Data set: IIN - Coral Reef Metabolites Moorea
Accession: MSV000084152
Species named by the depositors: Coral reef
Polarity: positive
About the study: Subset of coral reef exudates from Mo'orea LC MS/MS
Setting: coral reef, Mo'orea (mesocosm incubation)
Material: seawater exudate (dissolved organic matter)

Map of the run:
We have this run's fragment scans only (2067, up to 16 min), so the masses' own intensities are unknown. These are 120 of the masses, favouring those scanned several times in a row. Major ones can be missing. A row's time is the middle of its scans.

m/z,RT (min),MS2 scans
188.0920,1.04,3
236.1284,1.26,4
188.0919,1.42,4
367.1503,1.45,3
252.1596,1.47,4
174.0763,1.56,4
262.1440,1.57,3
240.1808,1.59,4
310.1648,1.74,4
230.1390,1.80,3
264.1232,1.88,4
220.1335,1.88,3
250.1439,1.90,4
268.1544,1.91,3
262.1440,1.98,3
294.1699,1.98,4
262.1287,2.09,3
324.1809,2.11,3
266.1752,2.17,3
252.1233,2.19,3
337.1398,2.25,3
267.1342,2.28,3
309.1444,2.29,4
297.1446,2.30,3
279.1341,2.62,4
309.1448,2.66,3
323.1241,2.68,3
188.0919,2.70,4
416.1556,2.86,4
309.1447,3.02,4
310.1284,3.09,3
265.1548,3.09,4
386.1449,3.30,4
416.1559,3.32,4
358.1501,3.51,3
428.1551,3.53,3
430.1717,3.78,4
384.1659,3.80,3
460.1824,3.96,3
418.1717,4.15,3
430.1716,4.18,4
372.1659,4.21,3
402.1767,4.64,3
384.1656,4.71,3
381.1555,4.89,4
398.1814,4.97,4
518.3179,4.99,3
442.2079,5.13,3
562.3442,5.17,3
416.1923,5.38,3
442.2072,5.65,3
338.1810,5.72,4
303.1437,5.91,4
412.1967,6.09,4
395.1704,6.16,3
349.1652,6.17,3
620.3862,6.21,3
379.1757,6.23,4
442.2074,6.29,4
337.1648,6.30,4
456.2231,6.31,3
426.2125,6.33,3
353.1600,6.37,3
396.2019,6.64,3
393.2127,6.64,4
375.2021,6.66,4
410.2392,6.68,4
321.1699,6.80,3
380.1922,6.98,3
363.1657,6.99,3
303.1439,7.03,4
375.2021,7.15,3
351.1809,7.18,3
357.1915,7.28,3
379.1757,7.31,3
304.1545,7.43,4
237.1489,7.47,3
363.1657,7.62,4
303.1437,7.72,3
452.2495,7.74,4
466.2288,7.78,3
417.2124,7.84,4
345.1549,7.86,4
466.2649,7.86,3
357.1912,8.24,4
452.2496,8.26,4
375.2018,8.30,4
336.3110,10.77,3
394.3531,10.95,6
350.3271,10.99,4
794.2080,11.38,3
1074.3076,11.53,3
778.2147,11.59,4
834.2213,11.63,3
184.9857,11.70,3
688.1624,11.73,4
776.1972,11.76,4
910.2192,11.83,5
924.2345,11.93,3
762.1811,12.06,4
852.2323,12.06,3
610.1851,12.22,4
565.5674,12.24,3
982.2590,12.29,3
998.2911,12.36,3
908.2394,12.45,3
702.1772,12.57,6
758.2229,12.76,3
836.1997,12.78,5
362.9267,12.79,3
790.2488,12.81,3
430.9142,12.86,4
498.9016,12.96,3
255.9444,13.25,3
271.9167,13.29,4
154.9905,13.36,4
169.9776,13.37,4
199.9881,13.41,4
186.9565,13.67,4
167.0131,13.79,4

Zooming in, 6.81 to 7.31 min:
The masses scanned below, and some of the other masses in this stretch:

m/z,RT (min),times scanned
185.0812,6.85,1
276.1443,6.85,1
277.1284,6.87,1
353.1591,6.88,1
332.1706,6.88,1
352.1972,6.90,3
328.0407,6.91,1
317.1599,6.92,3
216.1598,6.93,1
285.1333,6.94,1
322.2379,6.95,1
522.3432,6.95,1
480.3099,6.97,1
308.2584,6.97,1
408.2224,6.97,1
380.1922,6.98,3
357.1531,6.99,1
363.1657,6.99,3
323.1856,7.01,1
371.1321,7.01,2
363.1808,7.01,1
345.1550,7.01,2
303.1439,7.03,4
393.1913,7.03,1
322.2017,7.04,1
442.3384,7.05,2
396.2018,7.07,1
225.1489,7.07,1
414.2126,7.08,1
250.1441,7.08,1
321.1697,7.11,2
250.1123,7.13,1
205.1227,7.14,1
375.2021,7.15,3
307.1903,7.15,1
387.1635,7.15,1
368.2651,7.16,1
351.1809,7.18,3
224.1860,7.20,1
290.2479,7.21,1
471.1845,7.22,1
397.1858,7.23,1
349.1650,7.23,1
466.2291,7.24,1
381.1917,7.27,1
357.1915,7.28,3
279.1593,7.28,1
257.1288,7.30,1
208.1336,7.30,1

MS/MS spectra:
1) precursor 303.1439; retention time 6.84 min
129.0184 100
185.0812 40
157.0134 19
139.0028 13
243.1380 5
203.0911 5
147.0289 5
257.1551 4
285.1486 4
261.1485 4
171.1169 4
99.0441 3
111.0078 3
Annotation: Composition C14H23O7+; not identified further. Confidence 1.00.
Peak formulas, by exact mass: 129.0184: C5H5O4+ | 147.0289: C5H7O5+ | 157.0134: C6H5O5+ | 185.0812: C9H13O4+ | 203.0911: C9H15O5+

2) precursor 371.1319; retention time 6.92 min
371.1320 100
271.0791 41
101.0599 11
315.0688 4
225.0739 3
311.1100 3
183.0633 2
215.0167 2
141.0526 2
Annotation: Likely formula C15H24O9 ([M+Na]+, ion C15H24NaO9+). Confidence 0.99.
Peak formulas, by exact mass: 101.0599: C5H9O2+ | 141.0526: C5H10NaO3+ | 183.0633: C7H12NaO4+ | 215.0167: C6H8NaO7+ | 225.0739: C9H14NaO5+ | 271.0791: C10H16NaO7+ | 311.1100: C13H20NaO7+ | 315.0688: C11H16NaO9+ | 371.1320: precursor

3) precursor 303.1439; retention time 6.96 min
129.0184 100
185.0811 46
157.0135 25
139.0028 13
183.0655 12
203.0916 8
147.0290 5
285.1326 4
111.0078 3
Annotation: Composition C14H23O7+; not identified further. Confidence 1.00. Class: Carboxylic acids and derivatives.
Peak formulas, by exact mass: 129.0184: C5H5O4+ | 147.0290: C5H7O5+ | 157.0135: C6H5O5+ | 183.0655: C9H11O4+ | 185.0811: C9H13O4+ | 203.0916: C9H15O5+

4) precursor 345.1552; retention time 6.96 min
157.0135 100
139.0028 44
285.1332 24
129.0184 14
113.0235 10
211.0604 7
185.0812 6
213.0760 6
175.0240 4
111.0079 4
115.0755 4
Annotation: Composition C16H25O8+; not identified further. Confidence 0.99. Class: Carboxylic acids and derivatives.
Peak formulas, by exact mass: 113.0235: C5H5O3+ | 129.0184: C5H5O4+ | 157.0135: C6H5O5+ | 175.0240: C6H7O6+ | 185.0812: C9H13O4+ | 211.0604: C10H11O5+ | 213.0760: C10H13O5+ | 285.1332: C14H21O6+

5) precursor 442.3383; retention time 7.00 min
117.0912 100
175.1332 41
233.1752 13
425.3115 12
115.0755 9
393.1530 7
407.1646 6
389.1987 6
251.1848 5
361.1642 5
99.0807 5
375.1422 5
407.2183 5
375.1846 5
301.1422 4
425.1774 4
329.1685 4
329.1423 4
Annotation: Likely PPG (7), CC(O)COC(C)COC(C)COC(C)COC(C)COC(C)COC(C)CO (C21H44O8, [M+NH4]+). Confidence 0.72.
Peak formulas, by exact mass: 99.0807: C6H11O+ | 115.0755: C6H11O2+ | 117.0912: C6H13O2+ | 175.1332: C9H19O3+ | 233.1752: C12H25O4+ | 251.1848: C12H27O5+ | 425.3115: C21H45O8+
Chance of each structure for C21H44O8 [M+NH4]+: PPG (7), CC(O)COC(C)COC(C)COC(C)COC(C)COC(C)COC(C)CO (72%) | CC(O)COCC(C)OCC(C)OCC(C)OCC(C)OCC(C)OCC(C)O (4%) | something else (24%)

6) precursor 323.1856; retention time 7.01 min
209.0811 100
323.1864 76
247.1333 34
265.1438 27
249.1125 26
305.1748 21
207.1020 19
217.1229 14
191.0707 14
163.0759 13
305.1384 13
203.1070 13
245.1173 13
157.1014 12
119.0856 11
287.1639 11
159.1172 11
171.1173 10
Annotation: Composition C18H27O5+; not identified further. Confidence 1.00.
Peak formulas, by exact mass: 119.0856: C9H11+ | 157.1014: C12H13+ | 159.1172: C12H15+ | 163.0759: C10H11O2+ | 171.1173: C13H15+ | 191.0707: C11H11O3+ | 203.1070: C13H15O2+ | 207.1020: C12H15O3+ | 209.0811: C11H13O4+ | 217.1229: C14H17O2+ | 245.1173: C15H17O3+ | 247.1333: C15H19O3+ | 249.1125: C14H17O4+ | 265.1438: C15H21O4+ | 287.1639: C18H23O3+ | 305.1748: C18H25O4+ | 323.1864: precursor

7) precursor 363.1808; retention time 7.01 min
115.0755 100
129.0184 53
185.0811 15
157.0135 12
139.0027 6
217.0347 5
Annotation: Likely formula C20H26O6 ([M+H]+, ion C20H27O6+). Confidence 0.87.
Peak formulas, by exact mass: 115.0755: C6H11O2+ | 129.0184: C5H5O4+ | 157.0135: C6H5O5+ | 185.0811: C9H13O4+

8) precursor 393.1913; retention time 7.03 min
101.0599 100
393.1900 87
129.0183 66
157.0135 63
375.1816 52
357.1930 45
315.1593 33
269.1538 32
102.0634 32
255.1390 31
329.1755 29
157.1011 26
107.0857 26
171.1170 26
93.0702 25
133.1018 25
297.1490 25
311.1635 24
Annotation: Likely formula C21H28O7 ([M+H]+, ion C21H29O7+). Confidence 0.83.
Peak formulas, by exact mass: 93.0702: C7H9+ | 101.0599: C5H9O2+ | 107.0857: C8H11+ | 129.0183: C5H5O4+ | 133.1018: C10H13+ | 157.0135: C6H5O5+ | 157.1011: C12H13+ | 171.1170: C13H15+ | 255.1390: C17H19O2+ | 269.1538: C18H21O2+ | 297.1490: C19H21O3+ | 311.1635: C20H23O3+ | 315.1593: C19H23O4+ | 329.1755: C20H25O4+ | 375.1816: C21H27O6+ | 393.1900: precursor

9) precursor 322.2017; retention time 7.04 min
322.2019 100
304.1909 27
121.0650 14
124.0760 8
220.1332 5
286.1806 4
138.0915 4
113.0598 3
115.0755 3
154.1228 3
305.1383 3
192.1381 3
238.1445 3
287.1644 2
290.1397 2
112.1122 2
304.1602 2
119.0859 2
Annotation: Composition C18H28NO4+; not identified further. Confidence 1.00.
Peak formulas, by exact mass: 112.1122: C7H14N+ | 113.0598: C6H9O2+ | 115.0755: C6H11O2+ | 119.0859: C9H11+ | 121.0650: C8H9O+ | 124.0760: C7H10NO+ | 138.0915: C8H12NO+ | 154.1228: C9H16NO+ | 192.1381: C12H18NO+ | 220.1332: C13H18NO2+ | 238.1445: C13H20NO3+ | 286.1806: C18H24NO2+ | 287.1644: C18H23O3+ | 304.1909: C18H26NO3+ | 322.2019: precursor

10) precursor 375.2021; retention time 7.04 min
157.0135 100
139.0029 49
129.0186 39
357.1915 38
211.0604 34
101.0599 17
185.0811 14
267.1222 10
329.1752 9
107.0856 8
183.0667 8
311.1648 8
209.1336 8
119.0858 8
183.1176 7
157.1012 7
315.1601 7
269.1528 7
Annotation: Likely formula C18H30O8 ([M+H]+, ion C18H31O8+). Confidence 0.92.
Peak formulas, by exact mass: 101.0599: C5H9O2+ | 107.0856: C8H11+ | 119.0858: C9H11+ | 129.0186: C5H5O4+ | 157.0135: C6H5O5+ | 157.1012: C12H13+ | 183.1176: C14H15+ | 185.0811: C9H13O4+ | 209.1336: C16H17+ | 357.1915: C18H29O7+

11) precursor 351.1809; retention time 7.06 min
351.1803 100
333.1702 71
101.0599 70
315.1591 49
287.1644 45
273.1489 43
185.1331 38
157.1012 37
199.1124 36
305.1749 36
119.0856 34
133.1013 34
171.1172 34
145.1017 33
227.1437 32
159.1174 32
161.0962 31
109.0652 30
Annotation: Composition C19H27O6+; not identified further. Confidence 1.00.
Peak formulas, by exact mass: 101.0599: C5H9O2+ | 109.0652: C7H9O+ | 119.0856: C9H11+ | 133.1013: C10H13+ | 145.1017: C11H13+ | 157.1012: C12H13+ | 159.1174: C12H15+ | 161.0962: C11H13O+ | 171.1172: C13H15+ | 185.1331: C14H17+ | 199.1124: C14H15O+ | 227.1437: C16H19O+ | 273.1489: C17H21O3+ | 287.1644: C18H23O3+ | 305.1749: C18H25O4+ | 315.1591: C19H23O4+ | 333.1702: C19H25O5+ | 351.1803: precursor

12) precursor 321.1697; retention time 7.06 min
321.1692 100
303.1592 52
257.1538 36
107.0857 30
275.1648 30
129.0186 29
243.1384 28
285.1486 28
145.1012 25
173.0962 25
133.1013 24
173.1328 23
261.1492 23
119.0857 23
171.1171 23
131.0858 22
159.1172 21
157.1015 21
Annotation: Likely formula C18H24O5 ([M+H]+, ion C18H25O5+). Confidence 0.88.
Peak formulas, by exact mass: 107.0857: C8H11+ | 119.0857: C9H11+ | 129.0186: C5H5O4+ | 131.0858: C10H11+ | 133.1013: C10H13+ | 145.1012: C11H13+ | 157.1015: C12H13+ | 159.1172: C12H15+ | 171.1171: C13H15+ | 173.0962: C12H13O+ | 173.1328: C13H17+ | 243.1384: C16H19O2+ | 257.1538: C17H21O2+ | 261.1492: C16H21O3+ | 275.1648: C17H23O3+ | 285.1486: C18H21O3+ | 303.1592: C18H23O4+ | 321.1692: precursor

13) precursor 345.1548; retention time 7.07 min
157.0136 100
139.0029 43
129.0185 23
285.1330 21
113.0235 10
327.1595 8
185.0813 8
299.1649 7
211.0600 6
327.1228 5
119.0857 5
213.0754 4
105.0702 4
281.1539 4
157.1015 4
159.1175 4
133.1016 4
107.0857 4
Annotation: Composition C16H25O8+; not identified further. Confidence 0.99.
Peak formulas, by exact mass: 105.0702: C8H9+ | 107.0857: C8H11+ | 113.0235: C5H5O3+ | 119.0857: C9H11+ | 129.0185: C5H5O4+ | 133.1016: C10H13+ | 157.0136: C6H5O5+ | 157.1015: C12H13+ | 159.1175: C12H15+ | 185.0813: C9H13O4+ | 211.0600: C10H11O5+ | 213.0754: C10H13O5+ | 285.1330: C14H21O6+

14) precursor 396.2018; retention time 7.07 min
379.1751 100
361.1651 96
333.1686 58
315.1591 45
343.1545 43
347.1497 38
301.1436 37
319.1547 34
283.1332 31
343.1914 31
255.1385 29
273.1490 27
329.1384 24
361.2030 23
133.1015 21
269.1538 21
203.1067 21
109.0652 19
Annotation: Likely formula C20H26O7 ([M+NH4]+, ion C20H30NO7+). Confidence 0.94.
Peak formulas, by exact mass: 109.0652: C7H9O+ | 133.1015: C10H13+ | 203.1067: C13H15O2+ | 255.1385: C17H19O2+ | 269.1538: C18H21O2+ | 273.1490: C17H21O3+ | 283.1332: C18H19O3+ | 301.1436: C18H21O4+ | 315.1591: C19H23O4+ | 319.1547: C18H23O5+ | 329.1384: C19H21O5+ | 343.1545: C20H23O5+ | 347.1497: C19H23O6+ | 361.1651: C20H25O6+ | 379.1751: C20H27O7+

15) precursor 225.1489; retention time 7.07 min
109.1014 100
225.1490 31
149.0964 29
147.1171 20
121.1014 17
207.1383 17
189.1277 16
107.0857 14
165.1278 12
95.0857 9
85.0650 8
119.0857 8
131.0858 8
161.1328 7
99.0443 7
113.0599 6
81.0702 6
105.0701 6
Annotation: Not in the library, but it fragments like 7-methylidene-10-oxo-4-propan-2-ylundec-5-enoic acid (C=C(C=CC(CCC(=O)O)C(C)C)CCC(C)=O) offset by -28.0313 = -C2H4. That gives C13H20O3 ([M+H]+). The link is tentative.
Peak formulas, by exact mass: 81.0702: C6H9+ | 85.0650: C5H9O+ | 95.0857: C7H11+ | 99.0443: C5H7O2+ | 105.0701: C8H9+ | 107.0857: C8H11+ | 109.1014: C8H13+ | 113.0599: C6H9O2+ | 119.0857: C9H11+ | 121.1014: C9H13+ | 131.0858: C10H11+ | 147.1171: C11H15+ | 149.0964: C10H13O+ | 161.1328: C12H17+ | 165.1278: C11H17O+ | 189.1277: C13H17O+ | 207.1383: C13H19O2+ | 225.1490: precursor

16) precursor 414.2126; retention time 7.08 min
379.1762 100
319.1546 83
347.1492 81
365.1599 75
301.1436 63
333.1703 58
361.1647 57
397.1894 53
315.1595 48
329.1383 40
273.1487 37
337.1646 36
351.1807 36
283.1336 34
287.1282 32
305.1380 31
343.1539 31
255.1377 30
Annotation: Likely formula C20H28O8 ([M+NH4]+, ion C20H32NO8+). Confidence 0.96.
Peak formulas, by exact mass: 255.1377: C17H19O2+ | 273.1487: C17H21O3+ | 283.1336: C18H19O3+ | 287.1282: C17H19O4+ | 301.1436: C18H21O4+ | 305.1380: C17H21O5+ | 315.1595: C19H23O4+ | 319.1546: C18H23O5+ | 329.1383: C19H21O5+ | 333.1703: C19H25O5+ | 337.1646: C18H25O6+ | 343.1539: C20H23O5+ | 347.1492: C19H23O6+ | 351.1807: C19H27O6+ | 361.1647: C20H25O6+ | 365.1599: C19H25O7+ | 379.1762: C20H27O7+

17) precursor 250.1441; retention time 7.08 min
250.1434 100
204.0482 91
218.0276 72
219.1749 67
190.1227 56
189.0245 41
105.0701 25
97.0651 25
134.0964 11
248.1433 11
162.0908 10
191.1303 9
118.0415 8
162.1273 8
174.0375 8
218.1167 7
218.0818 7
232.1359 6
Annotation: Composition C14H20NO3+; not identified further.

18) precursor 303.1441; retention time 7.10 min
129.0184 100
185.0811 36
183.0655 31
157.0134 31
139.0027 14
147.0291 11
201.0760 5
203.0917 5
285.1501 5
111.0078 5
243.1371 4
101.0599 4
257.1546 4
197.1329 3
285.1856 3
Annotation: Composition C14H23O7+; not identified further. Confidence 1.00. Class: Carboxylic acids and derivatives.
Peak formulas, by exact mass: 101.0599: C5H9O2+ | 111.0078: C5H3O3+ | 129.0184: C5H5O4+ | 147.0291: C5H7O5+ | 157.0134: C6H5O5+ | 183.0655: C9H11O4+ | 185.0811: C9H13O4+ | 201.0760: C9H13O5+ | 203.0917: C9H15O5+

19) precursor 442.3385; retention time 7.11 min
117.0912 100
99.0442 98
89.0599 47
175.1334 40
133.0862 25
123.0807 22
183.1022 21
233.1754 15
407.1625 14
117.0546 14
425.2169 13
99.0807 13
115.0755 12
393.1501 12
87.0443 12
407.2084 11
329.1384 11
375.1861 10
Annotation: Tentatively PPG (7), CC(O)COC(C)COC(C)COC(C)COC(C)COC(C)COC(C)CO or a related isomer (C21H44O8, [M+NH4]+). Confidence 0.56.
Peak formulas, by exact mass: 87.0443: C4H7O2+ | 89.0599: C4H9O2+ | 99.0442: C5H7O2+ | 99.0807: C6H11O+ | 115.0755: C6H11O2+ | 117.0546: C5H9O3+ | 117.0912: C6H13O2+ | 123.0807: C8H11O+ | 133.0862: C6H13O3+ | 175.1334: C9H19O3+ | 183.1022: C10H15O3+ | 233.1754: C12H25O4+
Chance of each structure for C21H44O8 [M+NH4]+: PPG (7), CC(O)COC(C)COC(C)COC(C)COC(C)COC(C)COC(C)CO (8%) | OCCCOCCCOCCCOCCCOCCCOCCCOCCCO (3%) | something else (89%)

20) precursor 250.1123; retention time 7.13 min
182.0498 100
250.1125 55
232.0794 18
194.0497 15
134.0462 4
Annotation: Tentatively N-(3-methylbut-2-enyl)-2-methylsulfanyl-7H-purin-6-amine, CSc1nc(NCC=C(C)C)c2[nH]cnc2n1 (C11H15N5S, [M+H]+). Confidence 0.59.
Peak formulas, by exact mass: 182.0498: C6H8N5S+ | 194.0497: C7H8N5S+ | 250.1125: precursor
Chance of each structure for C11H15N5S [M+H]+: N-(3-methylbut-2-enyl)-2-methylsulfanyl-7H-purin-6-amine, CSc1nc(NCC=C(C)C)c2[nH]cnc2n1 (59%) | something else (41%)

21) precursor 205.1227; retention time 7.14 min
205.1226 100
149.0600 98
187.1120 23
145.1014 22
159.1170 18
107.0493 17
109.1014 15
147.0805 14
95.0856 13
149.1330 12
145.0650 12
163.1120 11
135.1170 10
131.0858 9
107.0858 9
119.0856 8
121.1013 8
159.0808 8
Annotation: Composition C13H17O2+; not identified further. Confidence 1.00.
Peak formulas, by exact mass: 95.0856: C7H11+ | 107.0493: C7H7O+ | 107.0858: C8H11+ | 109.1014: C8H13+ | 119.0856: C9H11+ | 121.1013: C9H13+ | 131.0858: C10H11+ | 135.1170: C10H15+ | 145.0650: C10H9O+ | 145.1014: C11H13+ | 147.0805: C10H11O+ | 149.0600: C9H9O2+ | 149.1330: C11H17+ | 159.0808: C11H11O+ | 159.1170: C12H15+ | 163.1120: C11H15O+ | 187.1120: C13H15O+ | 205.1226: precursor

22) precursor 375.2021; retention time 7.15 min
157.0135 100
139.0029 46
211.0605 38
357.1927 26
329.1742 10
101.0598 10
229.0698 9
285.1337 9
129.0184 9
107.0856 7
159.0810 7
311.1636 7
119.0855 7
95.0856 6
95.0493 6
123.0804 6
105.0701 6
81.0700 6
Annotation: Likely formula C18H30O8 ([M+H]+, ion C18H31O8+). Confidence 0.83. Class: Carboxylic acids and derivatives. A better scan would help confirm this.
Peak formulas, by exact mass: 81.0700: C6H9+ | 95.0493: C6H7O+ | 95.0856: C7H11+ | 101.0598: C5H9O2+ | 105.0701: C8H9+ | 107.0856: C8H11+ | 119.0855: C9H11+ | 123.0804: C8H11O+ | 129.0184: C5H5O4+ | 157.0135: C6H5O5+ | 159.0810: C11H11O+ | 285.1337: C14H21O6+

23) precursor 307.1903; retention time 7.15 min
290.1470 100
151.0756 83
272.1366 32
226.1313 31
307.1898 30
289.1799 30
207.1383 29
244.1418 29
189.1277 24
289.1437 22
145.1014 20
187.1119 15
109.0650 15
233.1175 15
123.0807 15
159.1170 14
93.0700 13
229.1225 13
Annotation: Composition C18H27O4+; not identified further. A better scan would help confirm this. Confidence 0.93.
Peak formulas, by exact mass: 93.0700: C7H9+ | 109.0650: C7H9O+ | 123.0807: C8H11O+ | 145.1014: C11H13+ | 151.0756: C9H11O2+ | 159.1170: C12H15+ | 187.1119: C13H15O+ | 189.1277: C13H17O+ | 207.1383: C13H19O2+ | 229.1225: C15H17O2+ | 233.1175: C14H17O3+ | 289.1799: C18H25O3+ | 307.1898: precursor

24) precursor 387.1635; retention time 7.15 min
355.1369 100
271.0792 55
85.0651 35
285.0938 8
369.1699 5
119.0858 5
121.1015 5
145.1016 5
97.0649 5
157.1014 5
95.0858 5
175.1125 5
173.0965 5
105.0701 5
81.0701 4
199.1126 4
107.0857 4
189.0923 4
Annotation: Mass differences fit CH4O to 355.1369. Formula candidates: C22H27O4S+ 0.71; C16H28NaO9+ 0.25. If C22H27O4S+: fragment formulas: 355.1369 C21H23O3S+, 285.0938 C17H17O2S+, 271.0792 C16H15O2S+, 199.1126 C14H15O+, 175.1125 C12H15O+, 173.0965 C12H13O+, 157.1014 C12H13+, 145.1016 C11H13+, 121.1015 C9H13+, 119.0858 C9H11+, 107.0857 C8H11+, 105.0701 C8H9+, 97.0649 C6H9O+, 95.0858 C7H11+, 85.0651 C5H9O+, 81.0701 C6H9+. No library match.

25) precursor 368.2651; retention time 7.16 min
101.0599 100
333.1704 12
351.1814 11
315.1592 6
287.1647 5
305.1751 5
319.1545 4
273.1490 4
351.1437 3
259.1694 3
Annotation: Likely formula C17H34O7 ([M+NH4]+, ion C17H38NO7+). Confidence 0.90.
Peak formulas, by exact mass: 101.0599: C5H9O2+

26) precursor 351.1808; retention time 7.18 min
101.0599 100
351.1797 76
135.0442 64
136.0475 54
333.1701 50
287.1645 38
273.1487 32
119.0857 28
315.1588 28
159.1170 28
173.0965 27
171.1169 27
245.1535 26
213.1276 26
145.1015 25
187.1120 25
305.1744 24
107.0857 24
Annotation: Likely formula C19H26O6 ([M+H]+, ion C19H27O6+). Confidence 0.84.
Peak formulas, by exact mass: 101.0599: C5H9O2+ | 107.0857: C8H11+ | 119.0857: C9H11+ | 135.0442: C8H7O2+ | 145.1015: C11H13+ | 159.1170: C12H15+ | 171.1169: C13H15+ | 173.0965: C12H13O+ | 187.1120: C13H15O+ | 213.1276: C15H17O+ | 245.1535: C16H21O2+ | 273.1487: C17H21O3+ | 287.1645: C18H23O3+ | 305.1744: C18H25O4+ | 315.1588: C19H23O4+ | 333.1701: C19H25O5+ | 351.1797: precursor

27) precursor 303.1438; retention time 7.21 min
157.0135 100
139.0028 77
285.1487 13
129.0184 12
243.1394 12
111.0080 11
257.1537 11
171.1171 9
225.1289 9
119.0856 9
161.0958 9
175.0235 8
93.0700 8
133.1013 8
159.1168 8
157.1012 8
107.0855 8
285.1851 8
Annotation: Likely formula C14H22O7 ([M+H]+, ion C14H23O7+). Confidence 0.81. Class: Carboxylic acids and derivatives.
Peak formulas, by exact mass: 93.0700: C7H9+ | 107.0855: C8H11+ | 111.0080: C5H3O3+ | 119.0856: C9H11+ | 129.0184: C5H5O4+ | 133.1013: C10H13+ | 157.0135: C6H5O5+ | 157.1012: C12H13+ | 159.1168: C12H15+ | 161.0958: C11H13O+ | 171.1171: C13H15+ | 175.0235: C6H7O6+

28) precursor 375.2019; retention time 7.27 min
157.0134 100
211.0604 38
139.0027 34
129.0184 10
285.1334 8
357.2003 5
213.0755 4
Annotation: Likely formula C18H30O8 ([M+H]+, ion C18H31O8+). Confidence 0.85.
Peak formulas, by exact mass: 129.0184: C5H5O4+ | 157.0134: C6H5O5+ | 213.0755: C10H13O5+ | 285.1334: C14H21O6+

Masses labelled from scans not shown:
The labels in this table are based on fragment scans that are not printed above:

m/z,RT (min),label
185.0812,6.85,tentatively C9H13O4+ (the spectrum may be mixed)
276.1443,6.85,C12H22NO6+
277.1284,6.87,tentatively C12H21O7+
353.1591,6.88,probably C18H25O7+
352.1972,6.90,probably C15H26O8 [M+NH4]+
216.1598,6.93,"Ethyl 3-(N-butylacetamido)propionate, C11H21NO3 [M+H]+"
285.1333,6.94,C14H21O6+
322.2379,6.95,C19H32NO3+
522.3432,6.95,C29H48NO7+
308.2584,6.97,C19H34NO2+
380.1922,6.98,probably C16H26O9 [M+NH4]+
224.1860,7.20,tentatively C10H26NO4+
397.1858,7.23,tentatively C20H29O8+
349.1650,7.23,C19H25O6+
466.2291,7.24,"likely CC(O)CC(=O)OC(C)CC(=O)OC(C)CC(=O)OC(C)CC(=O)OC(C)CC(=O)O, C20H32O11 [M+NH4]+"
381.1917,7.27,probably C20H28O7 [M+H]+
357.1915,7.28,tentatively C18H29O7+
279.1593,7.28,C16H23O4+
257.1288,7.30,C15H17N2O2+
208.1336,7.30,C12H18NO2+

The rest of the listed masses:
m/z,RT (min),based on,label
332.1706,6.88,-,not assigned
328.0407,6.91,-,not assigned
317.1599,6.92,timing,probably [M+H-H2O]+ of the molecule that gives 352.1972 (C15H26O8)
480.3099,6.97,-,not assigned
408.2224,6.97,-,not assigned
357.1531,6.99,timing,probably [M+Na]+ of the molecule that gives 352.1972 (C15H26O8)
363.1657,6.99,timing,probably [M+H]+ of the molecule that gives 380.1922 (C16H26O9)
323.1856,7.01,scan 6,C18H27O5+
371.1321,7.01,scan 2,probably C15H24O9 [M+Na]+
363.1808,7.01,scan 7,probably C20H26O6 [M+H]+
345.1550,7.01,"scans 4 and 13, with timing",probably [M+H-H2O]+ of the molecule that gives 380.1922 (C16H26O9)
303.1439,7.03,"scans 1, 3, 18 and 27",probably C14H22O7 [M+H]+
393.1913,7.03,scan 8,probably C21H28O7 [M+H]+
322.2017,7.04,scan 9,C18H28NO4+
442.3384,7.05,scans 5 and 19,"likely PPG (7), C21H44O8 [M+NH4]+, usually a lab contaminant"
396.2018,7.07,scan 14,probably C20H26O7 [M+NH4]+
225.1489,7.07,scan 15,probably C13H20O3 [M+H]+
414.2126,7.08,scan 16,probably C20H28O8 [M+NH4]+
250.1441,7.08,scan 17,probably C14H20NO3+
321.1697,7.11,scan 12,probably C18H24O5 [M+H]+
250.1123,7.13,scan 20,"tentatively N-(3-methylbut-2-enyl)-2-methylsulfanyl-7H-purin-6-amine, C11H15N5S [M+H]+"
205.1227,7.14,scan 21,C13H17O2+
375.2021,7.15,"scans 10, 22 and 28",probably C18H30O8 [M+H]+
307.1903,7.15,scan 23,probably C18H27O4+
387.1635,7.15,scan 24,not assigned
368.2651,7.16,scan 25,probably C17H34O7 [M+NH4]+
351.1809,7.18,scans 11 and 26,probably C19H26O6 [M+H]+
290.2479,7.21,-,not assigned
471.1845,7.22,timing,probably [M+Na]+ of the molecule that gives 466.2291 (C20H32O11)

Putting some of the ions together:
- At 6.90 min, 3 masses probably come from one molecule, C15H26O8: 352.1972 [M+NH4]+, 357.1531 [M+Na]+ and 317.1599 [M+H-H2O]+.
- At 6.98 min, 3 masses probably come from one molecule, C16H26O9: 380.1922 [M+NH4]+, 363.1657 [M+H]+ and 345.1550 [M+H-H2O]+.
- At 7.24 min, 2 masses probably come from one molecule, likely CC(O)CC(=O)OC(C)CC(=O)OC(C)CC(=O)OC(C)CC(=O)OC(C)CC(=O)O (C20H32O11): 466.2291 [M+NH4]+ and 471.1845 [M+Na]+.